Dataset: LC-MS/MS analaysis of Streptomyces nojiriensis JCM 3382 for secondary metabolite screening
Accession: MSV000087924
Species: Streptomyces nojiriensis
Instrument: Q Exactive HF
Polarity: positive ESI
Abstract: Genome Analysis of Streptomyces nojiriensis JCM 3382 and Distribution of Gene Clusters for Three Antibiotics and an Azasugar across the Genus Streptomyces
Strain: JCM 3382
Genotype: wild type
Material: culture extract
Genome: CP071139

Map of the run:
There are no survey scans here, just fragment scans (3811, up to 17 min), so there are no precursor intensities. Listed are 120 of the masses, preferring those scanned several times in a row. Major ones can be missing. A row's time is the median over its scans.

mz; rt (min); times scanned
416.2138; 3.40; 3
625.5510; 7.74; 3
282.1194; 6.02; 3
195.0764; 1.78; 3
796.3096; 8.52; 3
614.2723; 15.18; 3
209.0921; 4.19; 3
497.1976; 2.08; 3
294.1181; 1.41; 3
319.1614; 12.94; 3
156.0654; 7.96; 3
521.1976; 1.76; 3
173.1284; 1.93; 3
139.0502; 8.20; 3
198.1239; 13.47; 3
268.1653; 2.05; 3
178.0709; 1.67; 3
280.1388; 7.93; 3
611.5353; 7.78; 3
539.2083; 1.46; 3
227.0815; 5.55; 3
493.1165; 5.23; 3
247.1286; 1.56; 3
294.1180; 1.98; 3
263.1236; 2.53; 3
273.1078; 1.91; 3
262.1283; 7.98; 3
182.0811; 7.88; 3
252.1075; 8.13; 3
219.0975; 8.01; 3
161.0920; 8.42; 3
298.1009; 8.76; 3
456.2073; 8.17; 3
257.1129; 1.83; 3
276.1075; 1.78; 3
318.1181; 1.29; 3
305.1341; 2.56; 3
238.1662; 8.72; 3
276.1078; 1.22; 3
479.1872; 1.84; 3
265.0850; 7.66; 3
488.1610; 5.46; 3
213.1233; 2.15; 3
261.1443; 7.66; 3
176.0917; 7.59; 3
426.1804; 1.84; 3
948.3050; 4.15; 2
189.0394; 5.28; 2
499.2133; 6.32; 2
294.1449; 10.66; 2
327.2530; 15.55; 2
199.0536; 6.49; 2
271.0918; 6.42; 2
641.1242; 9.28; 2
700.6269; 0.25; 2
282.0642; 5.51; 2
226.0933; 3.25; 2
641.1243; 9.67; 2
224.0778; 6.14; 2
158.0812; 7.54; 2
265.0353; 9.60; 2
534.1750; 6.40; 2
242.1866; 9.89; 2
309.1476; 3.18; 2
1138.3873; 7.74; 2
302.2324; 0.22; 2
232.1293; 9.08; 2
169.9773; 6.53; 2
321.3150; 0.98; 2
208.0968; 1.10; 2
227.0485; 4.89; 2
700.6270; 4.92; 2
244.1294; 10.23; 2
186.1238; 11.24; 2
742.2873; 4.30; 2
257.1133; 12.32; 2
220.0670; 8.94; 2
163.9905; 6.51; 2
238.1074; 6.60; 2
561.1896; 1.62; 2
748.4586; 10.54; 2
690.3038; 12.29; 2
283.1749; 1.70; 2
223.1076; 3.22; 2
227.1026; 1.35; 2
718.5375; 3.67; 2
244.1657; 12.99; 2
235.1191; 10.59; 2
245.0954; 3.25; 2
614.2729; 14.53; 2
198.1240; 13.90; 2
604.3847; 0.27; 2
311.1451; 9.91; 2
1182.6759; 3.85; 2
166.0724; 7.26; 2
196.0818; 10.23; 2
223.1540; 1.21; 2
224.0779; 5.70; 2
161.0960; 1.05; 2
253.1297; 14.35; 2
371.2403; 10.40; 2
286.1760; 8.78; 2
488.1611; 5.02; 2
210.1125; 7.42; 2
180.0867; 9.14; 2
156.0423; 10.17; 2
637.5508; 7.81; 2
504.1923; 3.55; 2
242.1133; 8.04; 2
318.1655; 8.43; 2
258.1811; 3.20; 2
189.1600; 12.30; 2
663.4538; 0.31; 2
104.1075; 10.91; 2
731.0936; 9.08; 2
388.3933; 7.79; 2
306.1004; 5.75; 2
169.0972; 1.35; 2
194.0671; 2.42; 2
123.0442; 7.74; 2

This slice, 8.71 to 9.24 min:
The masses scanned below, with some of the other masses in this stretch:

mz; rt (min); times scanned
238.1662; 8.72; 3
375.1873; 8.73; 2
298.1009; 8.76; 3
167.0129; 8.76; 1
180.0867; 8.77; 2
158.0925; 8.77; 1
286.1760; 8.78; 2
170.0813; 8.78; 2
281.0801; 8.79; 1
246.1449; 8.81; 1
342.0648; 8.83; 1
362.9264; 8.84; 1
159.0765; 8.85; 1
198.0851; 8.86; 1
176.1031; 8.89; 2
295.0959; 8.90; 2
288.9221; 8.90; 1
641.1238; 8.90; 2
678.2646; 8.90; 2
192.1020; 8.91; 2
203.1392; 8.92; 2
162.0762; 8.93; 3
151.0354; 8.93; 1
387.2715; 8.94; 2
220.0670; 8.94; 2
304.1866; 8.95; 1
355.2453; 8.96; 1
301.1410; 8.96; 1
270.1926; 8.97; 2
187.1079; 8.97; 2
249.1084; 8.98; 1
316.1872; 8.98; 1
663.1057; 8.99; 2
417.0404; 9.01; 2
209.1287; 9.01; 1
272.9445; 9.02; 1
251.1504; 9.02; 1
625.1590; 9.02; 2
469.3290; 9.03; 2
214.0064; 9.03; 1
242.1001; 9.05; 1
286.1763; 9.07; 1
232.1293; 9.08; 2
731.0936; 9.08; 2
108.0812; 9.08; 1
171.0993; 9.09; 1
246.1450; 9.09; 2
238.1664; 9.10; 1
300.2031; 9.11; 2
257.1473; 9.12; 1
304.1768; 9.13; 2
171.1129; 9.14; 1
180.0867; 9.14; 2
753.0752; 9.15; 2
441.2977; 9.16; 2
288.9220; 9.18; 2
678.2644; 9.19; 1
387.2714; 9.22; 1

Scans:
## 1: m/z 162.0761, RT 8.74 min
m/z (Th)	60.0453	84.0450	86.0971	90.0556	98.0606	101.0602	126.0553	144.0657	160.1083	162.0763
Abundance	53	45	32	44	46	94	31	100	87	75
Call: Composition C6H12NO4+; not identified further. Estimated probability 1.00.
Chance of each structure for C6H13NO5 [M+H-H2O]+:
  Nojirimycin, OCC1NC(O)C(O)C(O)C1O 0.45
  5-[(1S)-1,2-dihydroxyethyl]pyrrolidine-2,3,4-triol, OCC(O)C1NC(O)C(O)C1O 0.07
  2-(hydroxymethyl)piperidine-2,3,4,5-tetrol, OCC1(O)NCC(O)C(O)C1O 0.04
  1-hydroxy-2-(hydroxymethyl)piperidine-3,4,5-triol, OCC1C(O)C(O)C(O)CN1O 0.03
  not listed 0.41

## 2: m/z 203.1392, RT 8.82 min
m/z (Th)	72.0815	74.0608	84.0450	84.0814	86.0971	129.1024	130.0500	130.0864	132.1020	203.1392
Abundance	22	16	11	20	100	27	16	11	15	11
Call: Likely formula C9H18N2O3 ([M+H]+, ion C9H19N2O3+). Estimated probability 0.92.
Chance of each structure for C9H18N2O3 [M+H]+:
  Ala-Ile, CCC(C)C(NC(=O)C(C)N)C(=O)O 0.13
  Ala-Leu, CC(C)CC(NC(=O)C(C)N)C(=O)O 0.04
  not listed 0.83

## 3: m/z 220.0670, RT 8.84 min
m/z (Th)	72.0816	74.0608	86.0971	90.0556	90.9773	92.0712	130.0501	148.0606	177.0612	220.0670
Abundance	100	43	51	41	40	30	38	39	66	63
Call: Precursor loses HNCO to 177.0612.

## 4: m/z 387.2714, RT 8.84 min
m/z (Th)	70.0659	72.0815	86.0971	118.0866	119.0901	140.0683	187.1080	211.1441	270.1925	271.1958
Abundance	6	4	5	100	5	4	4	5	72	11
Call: Tentative composition C17H35N6O4+. Estimated probability 0.64.

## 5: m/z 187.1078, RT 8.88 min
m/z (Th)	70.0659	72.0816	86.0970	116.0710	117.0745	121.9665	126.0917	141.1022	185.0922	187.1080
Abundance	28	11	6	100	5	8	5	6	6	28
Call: [M+H]+ of C8H14N2O3; probably Alanyl-proline, CC(N)C(=O)N1CCCC1C(=O)O or a near isomer. Estimated probability 0.70.

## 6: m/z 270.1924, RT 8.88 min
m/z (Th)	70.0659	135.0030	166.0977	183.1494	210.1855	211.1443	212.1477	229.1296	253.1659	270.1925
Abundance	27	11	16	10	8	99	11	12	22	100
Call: Likely formula C12H23N5O2 ([M+H]+, ion C12H24N5O2+). Estimated probability 0.73.
Chance of each structure for C12H23N5O2 [M+H]+:
  cyclo(L-Leu-Arg), CC(C)CC1NC(=O)C(CCCNC(=N)N)NC1=O 0.21
  not listed 0.79

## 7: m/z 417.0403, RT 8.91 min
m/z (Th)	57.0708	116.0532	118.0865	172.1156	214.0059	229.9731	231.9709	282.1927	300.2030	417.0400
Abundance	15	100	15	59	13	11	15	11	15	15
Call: Small ions: 118.0865 C5H12NO2+.

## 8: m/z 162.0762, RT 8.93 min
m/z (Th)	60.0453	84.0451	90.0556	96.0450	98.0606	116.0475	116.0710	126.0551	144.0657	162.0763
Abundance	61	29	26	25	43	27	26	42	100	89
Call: Composition C6H12NO4+; not identified further. Estimated probability 1.00.

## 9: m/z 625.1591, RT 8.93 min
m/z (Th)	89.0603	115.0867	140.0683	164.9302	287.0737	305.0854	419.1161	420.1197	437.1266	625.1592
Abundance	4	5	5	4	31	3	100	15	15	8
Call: Likely formula C22H34O19 ([M+Na]+, ion C22H34NaO19+).

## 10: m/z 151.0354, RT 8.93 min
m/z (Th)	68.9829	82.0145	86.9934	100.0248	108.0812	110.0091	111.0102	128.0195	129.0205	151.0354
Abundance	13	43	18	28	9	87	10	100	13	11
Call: Likely magnesium adduct ion: MgC5H7N2O2+. Estimated probability 0.79.

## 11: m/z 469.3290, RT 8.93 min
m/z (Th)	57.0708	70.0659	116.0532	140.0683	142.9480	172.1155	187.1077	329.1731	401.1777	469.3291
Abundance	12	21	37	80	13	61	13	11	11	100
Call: No annotation.

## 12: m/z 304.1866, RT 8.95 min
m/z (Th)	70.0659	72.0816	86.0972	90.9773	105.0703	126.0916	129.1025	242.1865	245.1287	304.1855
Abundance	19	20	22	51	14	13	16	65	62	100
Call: Small ions: 129.1025 C6H13N2O+, 126.0916 C7H12NO+, 86.0972 C5H12N+. Commonly read as 86.0972 (leucine or isoleucine immonium), though other structures fit.

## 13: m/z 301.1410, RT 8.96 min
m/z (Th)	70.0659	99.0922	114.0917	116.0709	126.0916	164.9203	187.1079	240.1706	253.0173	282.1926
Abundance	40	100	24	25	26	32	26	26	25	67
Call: Small ions: 126.0916 C7H12NO+, 116.0709 C5H10NO2+, 114.0917 C6H12NO+, 99.0922 C5H11N2+.

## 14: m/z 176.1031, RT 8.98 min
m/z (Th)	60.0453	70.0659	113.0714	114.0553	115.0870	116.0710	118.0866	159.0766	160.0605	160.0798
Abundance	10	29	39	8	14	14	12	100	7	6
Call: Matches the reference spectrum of Citrulline. Formula C6H13N3O3, ion [M+H]+, structure NC(=O)NCCCC(N)C(=O)O.

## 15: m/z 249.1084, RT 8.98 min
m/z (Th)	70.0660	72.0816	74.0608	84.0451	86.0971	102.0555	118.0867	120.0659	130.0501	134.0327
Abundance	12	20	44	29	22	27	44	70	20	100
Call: Precursor loses C5H7NO3 to 120.0659. Small ions: 120.0659 C4H10NO3+, 118.0867 C5H12NO2+, 102.0555 C4H8NO2+, 86.0971 C5H12N+, 84.0451 C4H6NO+. Commonly read as 86.0971 (leucine or isoleucine immonium), 84.0451 (glutamate or glutamine fragment), though other structures fit.

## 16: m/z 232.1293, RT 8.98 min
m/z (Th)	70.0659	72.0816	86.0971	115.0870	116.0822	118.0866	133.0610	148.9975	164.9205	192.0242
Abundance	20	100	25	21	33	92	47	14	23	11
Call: Likely formula C9H17N3O4 ([M+H]+, ion C9H18N3O4+). Estimated probability 0.99.

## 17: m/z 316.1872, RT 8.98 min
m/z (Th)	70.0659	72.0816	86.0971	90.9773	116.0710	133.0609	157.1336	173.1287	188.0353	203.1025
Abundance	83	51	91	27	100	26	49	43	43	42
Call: Likely formula C14H25N3O5 ([M+H]+, ion C14H26N3O5+). A better scan would help confirm this. Estimated probability 0.76.

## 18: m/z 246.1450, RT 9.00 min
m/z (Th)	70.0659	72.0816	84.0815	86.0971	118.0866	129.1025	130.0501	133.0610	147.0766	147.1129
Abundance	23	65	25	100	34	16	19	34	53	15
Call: Likely formula C10H19N3O4 ([M+H]+, ion C10H20N3O4+). Estimated probability 0.96.

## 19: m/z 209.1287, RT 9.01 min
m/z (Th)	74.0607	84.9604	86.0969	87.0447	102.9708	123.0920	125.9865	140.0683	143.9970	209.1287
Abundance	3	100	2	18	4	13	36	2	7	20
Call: Tentative composition C11H17N2O2+. This spectrum alone may not be enough to confirm it. Some main peaks are unassigned, so the spectrum may be mixed.

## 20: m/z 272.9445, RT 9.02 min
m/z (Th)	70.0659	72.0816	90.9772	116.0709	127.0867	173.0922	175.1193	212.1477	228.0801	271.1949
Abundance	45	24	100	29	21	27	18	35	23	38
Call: Unknown.

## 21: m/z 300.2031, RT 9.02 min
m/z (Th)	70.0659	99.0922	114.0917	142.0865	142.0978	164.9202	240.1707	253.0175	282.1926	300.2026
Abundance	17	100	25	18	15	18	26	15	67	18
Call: Likely formula C13H25N5O3 ([M+H]+, ion C13H26N5O3+). Estimated probability 0.82.
Chance of each structure for C13H25N5O3 [M+H]+:
  CC(=O)NC(C(=O)NC(C=O)CCCNC(=N)N)C(C)C (in silico) 0.15
  not listed 0.85

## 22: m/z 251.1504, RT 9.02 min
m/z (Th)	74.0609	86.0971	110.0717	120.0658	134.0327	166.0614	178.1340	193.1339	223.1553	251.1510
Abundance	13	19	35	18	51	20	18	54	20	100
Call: Likely formula C12H18N4O2 ([M+H]+, ion C12H19N4O2+). A better scan would help confirm this. Estimated probability 0.74.

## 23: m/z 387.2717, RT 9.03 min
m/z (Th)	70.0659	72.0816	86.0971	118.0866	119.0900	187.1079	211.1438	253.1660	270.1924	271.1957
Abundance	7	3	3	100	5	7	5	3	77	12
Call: Tentative composition C17H35N6O4+. Estimated probability 0.64.

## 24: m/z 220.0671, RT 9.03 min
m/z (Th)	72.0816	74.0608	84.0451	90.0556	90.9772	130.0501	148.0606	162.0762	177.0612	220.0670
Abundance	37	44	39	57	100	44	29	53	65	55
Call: Elutes with scan 14, and together they fit one molecule, C6H13N3O3, as [M+H]+ there and [M+2Na-H]+ here. From this scan alone: Precursor loses HNCO to 177.0612.

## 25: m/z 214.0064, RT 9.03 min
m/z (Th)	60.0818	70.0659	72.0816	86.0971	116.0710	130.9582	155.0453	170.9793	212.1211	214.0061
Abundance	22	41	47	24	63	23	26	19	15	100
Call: No confident match or formula.

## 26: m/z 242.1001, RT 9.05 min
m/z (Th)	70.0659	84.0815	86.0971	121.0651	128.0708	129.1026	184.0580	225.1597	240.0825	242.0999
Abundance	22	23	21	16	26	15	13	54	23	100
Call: Small ions: 128.0708 C6H10NO2+, 86.0971 C5H12N+, 84.0815 C5H10N+. Commonly read as 86.0971 (leucine or isoleucine immonium), 84.0815 (lysine or pipecolate immonium), though other structures fit.

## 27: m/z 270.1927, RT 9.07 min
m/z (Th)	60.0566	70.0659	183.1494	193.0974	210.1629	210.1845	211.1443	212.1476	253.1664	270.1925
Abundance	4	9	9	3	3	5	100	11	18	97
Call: [M+H]+ of C12H23N5O2; a weak lead is cyclo(L-Leu-Arg), CC(C)CC1NC(=O)C(CCCNC(=N)N)NC1=O or something close to it. Estimated probability 0.50.
Chance of each structure for C12H23N5O2 [M+H]+:
  cyclo(L-Leu-Arg), CC(C)CC1NC(=O)C(CCCNC(=N)N)NC1=O 0.36
  CCC(C)C1NC(=O)C(CCCNC(=N)N)NC1=O (in silico) 0.08
  not listed 0.56

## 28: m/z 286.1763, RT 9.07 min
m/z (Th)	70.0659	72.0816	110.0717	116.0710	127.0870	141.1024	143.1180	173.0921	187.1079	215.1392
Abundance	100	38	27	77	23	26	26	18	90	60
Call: Likely formula C13H23N3O4 ([M+H]+, ion C13H24N3O4+). Estimated probability 0.93.

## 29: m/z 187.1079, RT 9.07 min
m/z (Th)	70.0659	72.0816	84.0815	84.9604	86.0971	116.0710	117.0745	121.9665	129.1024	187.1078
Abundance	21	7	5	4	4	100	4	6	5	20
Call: [M+H]+ of C8H14N2O3; probably Alanyl-proline, CC(N)C(=O)N1CCCC1C(=O)O or a near isomer. Estimated probability 0.71.

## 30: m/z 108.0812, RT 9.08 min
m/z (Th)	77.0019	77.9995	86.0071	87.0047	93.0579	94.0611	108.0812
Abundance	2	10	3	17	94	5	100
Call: [M+H]+ of C7H9N; probably N-Methylaniline, CNc1ccccc1 or a near isomer. Estimated probability 0.83.
Chance of each structure for C7H9N [M+H]+:
  N-Methylaniline, CNc1ccccc1 0.46
  not listed 0.54

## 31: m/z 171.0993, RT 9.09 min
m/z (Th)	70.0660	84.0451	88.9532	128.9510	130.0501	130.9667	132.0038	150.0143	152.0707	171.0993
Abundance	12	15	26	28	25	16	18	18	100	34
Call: Unknown.

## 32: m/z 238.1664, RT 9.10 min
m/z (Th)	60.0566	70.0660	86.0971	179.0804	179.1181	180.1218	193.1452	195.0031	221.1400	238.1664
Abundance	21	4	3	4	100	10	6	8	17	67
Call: [M+H]+ of C11H19N5O; a weak lead is Argvalin, CC(C)c1ncc(CCCN=C(N)N)[nH]c1=O or something close to it. Estimated probability 0.50. Likely class: Diazines.
Chance of each structure for C11H19N5O [M+H]+:
  Argvalin, CC(C)c1ncc(CCCN=C(N)N)[nH]c1=O 0.39
  not listed 0.61

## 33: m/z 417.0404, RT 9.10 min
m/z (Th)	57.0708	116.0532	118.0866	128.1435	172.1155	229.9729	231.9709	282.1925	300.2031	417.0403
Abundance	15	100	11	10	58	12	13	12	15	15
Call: Small ions: 128.1435 C8H18N+, 118.0866 C5H12NO2+.

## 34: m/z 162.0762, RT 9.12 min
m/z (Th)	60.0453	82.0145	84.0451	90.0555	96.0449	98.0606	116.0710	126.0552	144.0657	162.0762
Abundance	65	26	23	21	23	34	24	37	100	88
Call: Composition C6H12NO4+; not identified further. Possibly formed in the source. Estimated probability 1.00.

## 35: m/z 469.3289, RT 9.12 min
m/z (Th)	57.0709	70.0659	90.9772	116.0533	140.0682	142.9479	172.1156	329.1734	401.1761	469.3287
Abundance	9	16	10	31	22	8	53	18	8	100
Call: Unknown.

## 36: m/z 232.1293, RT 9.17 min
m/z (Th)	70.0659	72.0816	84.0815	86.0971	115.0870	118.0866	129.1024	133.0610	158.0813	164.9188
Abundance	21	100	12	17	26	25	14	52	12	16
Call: Likely formula C9H17N3O4 ([M+H]+, ion C9H18N3O4+). Estimated probability 0.98.

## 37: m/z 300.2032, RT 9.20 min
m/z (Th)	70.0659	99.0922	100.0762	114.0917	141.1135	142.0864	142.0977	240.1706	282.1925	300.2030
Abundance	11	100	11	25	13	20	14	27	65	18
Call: Likely formula C13H25N5O3 ([M+H]+, ion C13H26N5O3+). Estimated probability 0.82.
Chance of each structure for C13H25N5O3 [M+H]+:
  CC(=O)NC(C(=O)NC(C=O)CCCNC(=N)N)C(C)C (in silico) 0.15
  not listed 0.85

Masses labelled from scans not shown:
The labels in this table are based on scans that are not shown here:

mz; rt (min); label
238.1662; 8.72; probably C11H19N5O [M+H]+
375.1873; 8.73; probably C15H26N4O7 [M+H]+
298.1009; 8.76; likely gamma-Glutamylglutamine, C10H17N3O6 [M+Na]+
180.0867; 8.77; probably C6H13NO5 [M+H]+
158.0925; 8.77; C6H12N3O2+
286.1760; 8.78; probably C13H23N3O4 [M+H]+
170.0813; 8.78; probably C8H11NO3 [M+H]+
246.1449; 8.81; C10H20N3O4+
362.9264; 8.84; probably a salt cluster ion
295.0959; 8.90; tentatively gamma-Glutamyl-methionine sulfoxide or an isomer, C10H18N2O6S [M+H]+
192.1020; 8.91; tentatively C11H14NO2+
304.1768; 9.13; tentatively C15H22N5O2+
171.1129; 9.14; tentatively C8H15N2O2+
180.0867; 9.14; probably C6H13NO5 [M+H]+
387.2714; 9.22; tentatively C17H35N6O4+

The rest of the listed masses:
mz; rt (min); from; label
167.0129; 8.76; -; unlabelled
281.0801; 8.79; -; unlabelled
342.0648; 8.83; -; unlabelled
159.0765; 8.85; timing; probably [M+H-NH3]+ of the molecule that gives 176.1031 (putatively Citrulline)
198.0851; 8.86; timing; probably [M+Na]+ of the molecule that gives 176.1031 (putatively Citrulline)
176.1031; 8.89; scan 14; putatively Citrulline, C6H13N3O3 [M+H]+
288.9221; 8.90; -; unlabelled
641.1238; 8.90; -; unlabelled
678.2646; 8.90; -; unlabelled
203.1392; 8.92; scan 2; probably C9H18N2O3 [M+H]+
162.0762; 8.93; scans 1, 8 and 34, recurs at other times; C6H12NO4+ (perhaps background, or a peak's tail)
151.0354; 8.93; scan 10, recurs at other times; probably a magnesium adduct ion (perhaps background, or a peak's tail)
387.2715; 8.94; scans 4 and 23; tentatively C17H35N6O4+
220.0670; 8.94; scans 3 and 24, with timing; probably [M+2Na-H]+ of the molecule that gives 176.1031 (putatively Citrulline)
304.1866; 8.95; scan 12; unlabelled
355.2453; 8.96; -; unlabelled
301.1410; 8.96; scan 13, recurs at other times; unlabelled (perhaps background, or a peak's tail)
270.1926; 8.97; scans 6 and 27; tentatively cyclo(L-Leu-Arg) or an isomer, C12H23N5O2 [M+H]+
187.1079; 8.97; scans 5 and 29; likely Alanyl-proline or an isomer, C8H14N2O3 [M+H]+
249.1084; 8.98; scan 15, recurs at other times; unlabelled (perhaps background, or a peak's tail)
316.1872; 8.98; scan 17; probably C14H25N3O5 [M+H]+
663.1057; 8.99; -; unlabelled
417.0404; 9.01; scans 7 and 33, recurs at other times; unlabelled (perhaps background, or a peak's tail)
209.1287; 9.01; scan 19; tentatively C11H17N2O2+ (the spectrum may be mixed)
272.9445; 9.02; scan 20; unlabelled
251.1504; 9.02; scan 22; probably C12H18N4O2 [M+H]+
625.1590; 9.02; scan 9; probably C22H34O19 [M+Na]+
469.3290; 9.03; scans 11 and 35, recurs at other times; unlabelled (perhaps background, or a peak's tail)
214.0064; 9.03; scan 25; unlabelled
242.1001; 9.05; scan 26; unlabelled
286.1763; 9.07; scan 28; probably C13H23N3O4 [M+H]+
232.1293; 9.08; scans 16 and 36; probably C9H17N3O4 [M+H]+
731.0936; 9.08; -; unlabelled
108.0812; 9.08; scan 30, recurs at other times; likely N-Methylaniline or an isomer, C7H9N [M+H]+ (perhaps background, or a peak's tail)
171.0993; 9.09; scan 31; unlabelled
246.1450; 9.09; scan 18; probably C10H19N3O4 [M+H]+
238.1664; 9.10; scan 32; tentatively Argvalin or an isomer, C11H19N5O [M+H]+
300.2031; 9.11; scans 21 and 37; probably C13H25N5O3 [M+H]+
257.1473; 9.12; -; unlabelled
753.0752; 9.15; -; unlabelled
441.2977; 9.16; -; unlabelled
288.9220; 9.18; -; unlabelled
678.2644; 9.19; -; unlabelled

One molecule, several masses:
- At 8.89 min, 4 masses probably come from one molecule, putatively Citrulline (C6H13N3O3): 176.1031 [M+H]+, 198.0851 [M+Na]+, 220.0670 [M+2Na-H]+ and 159.0765 [M+H-NH3]+.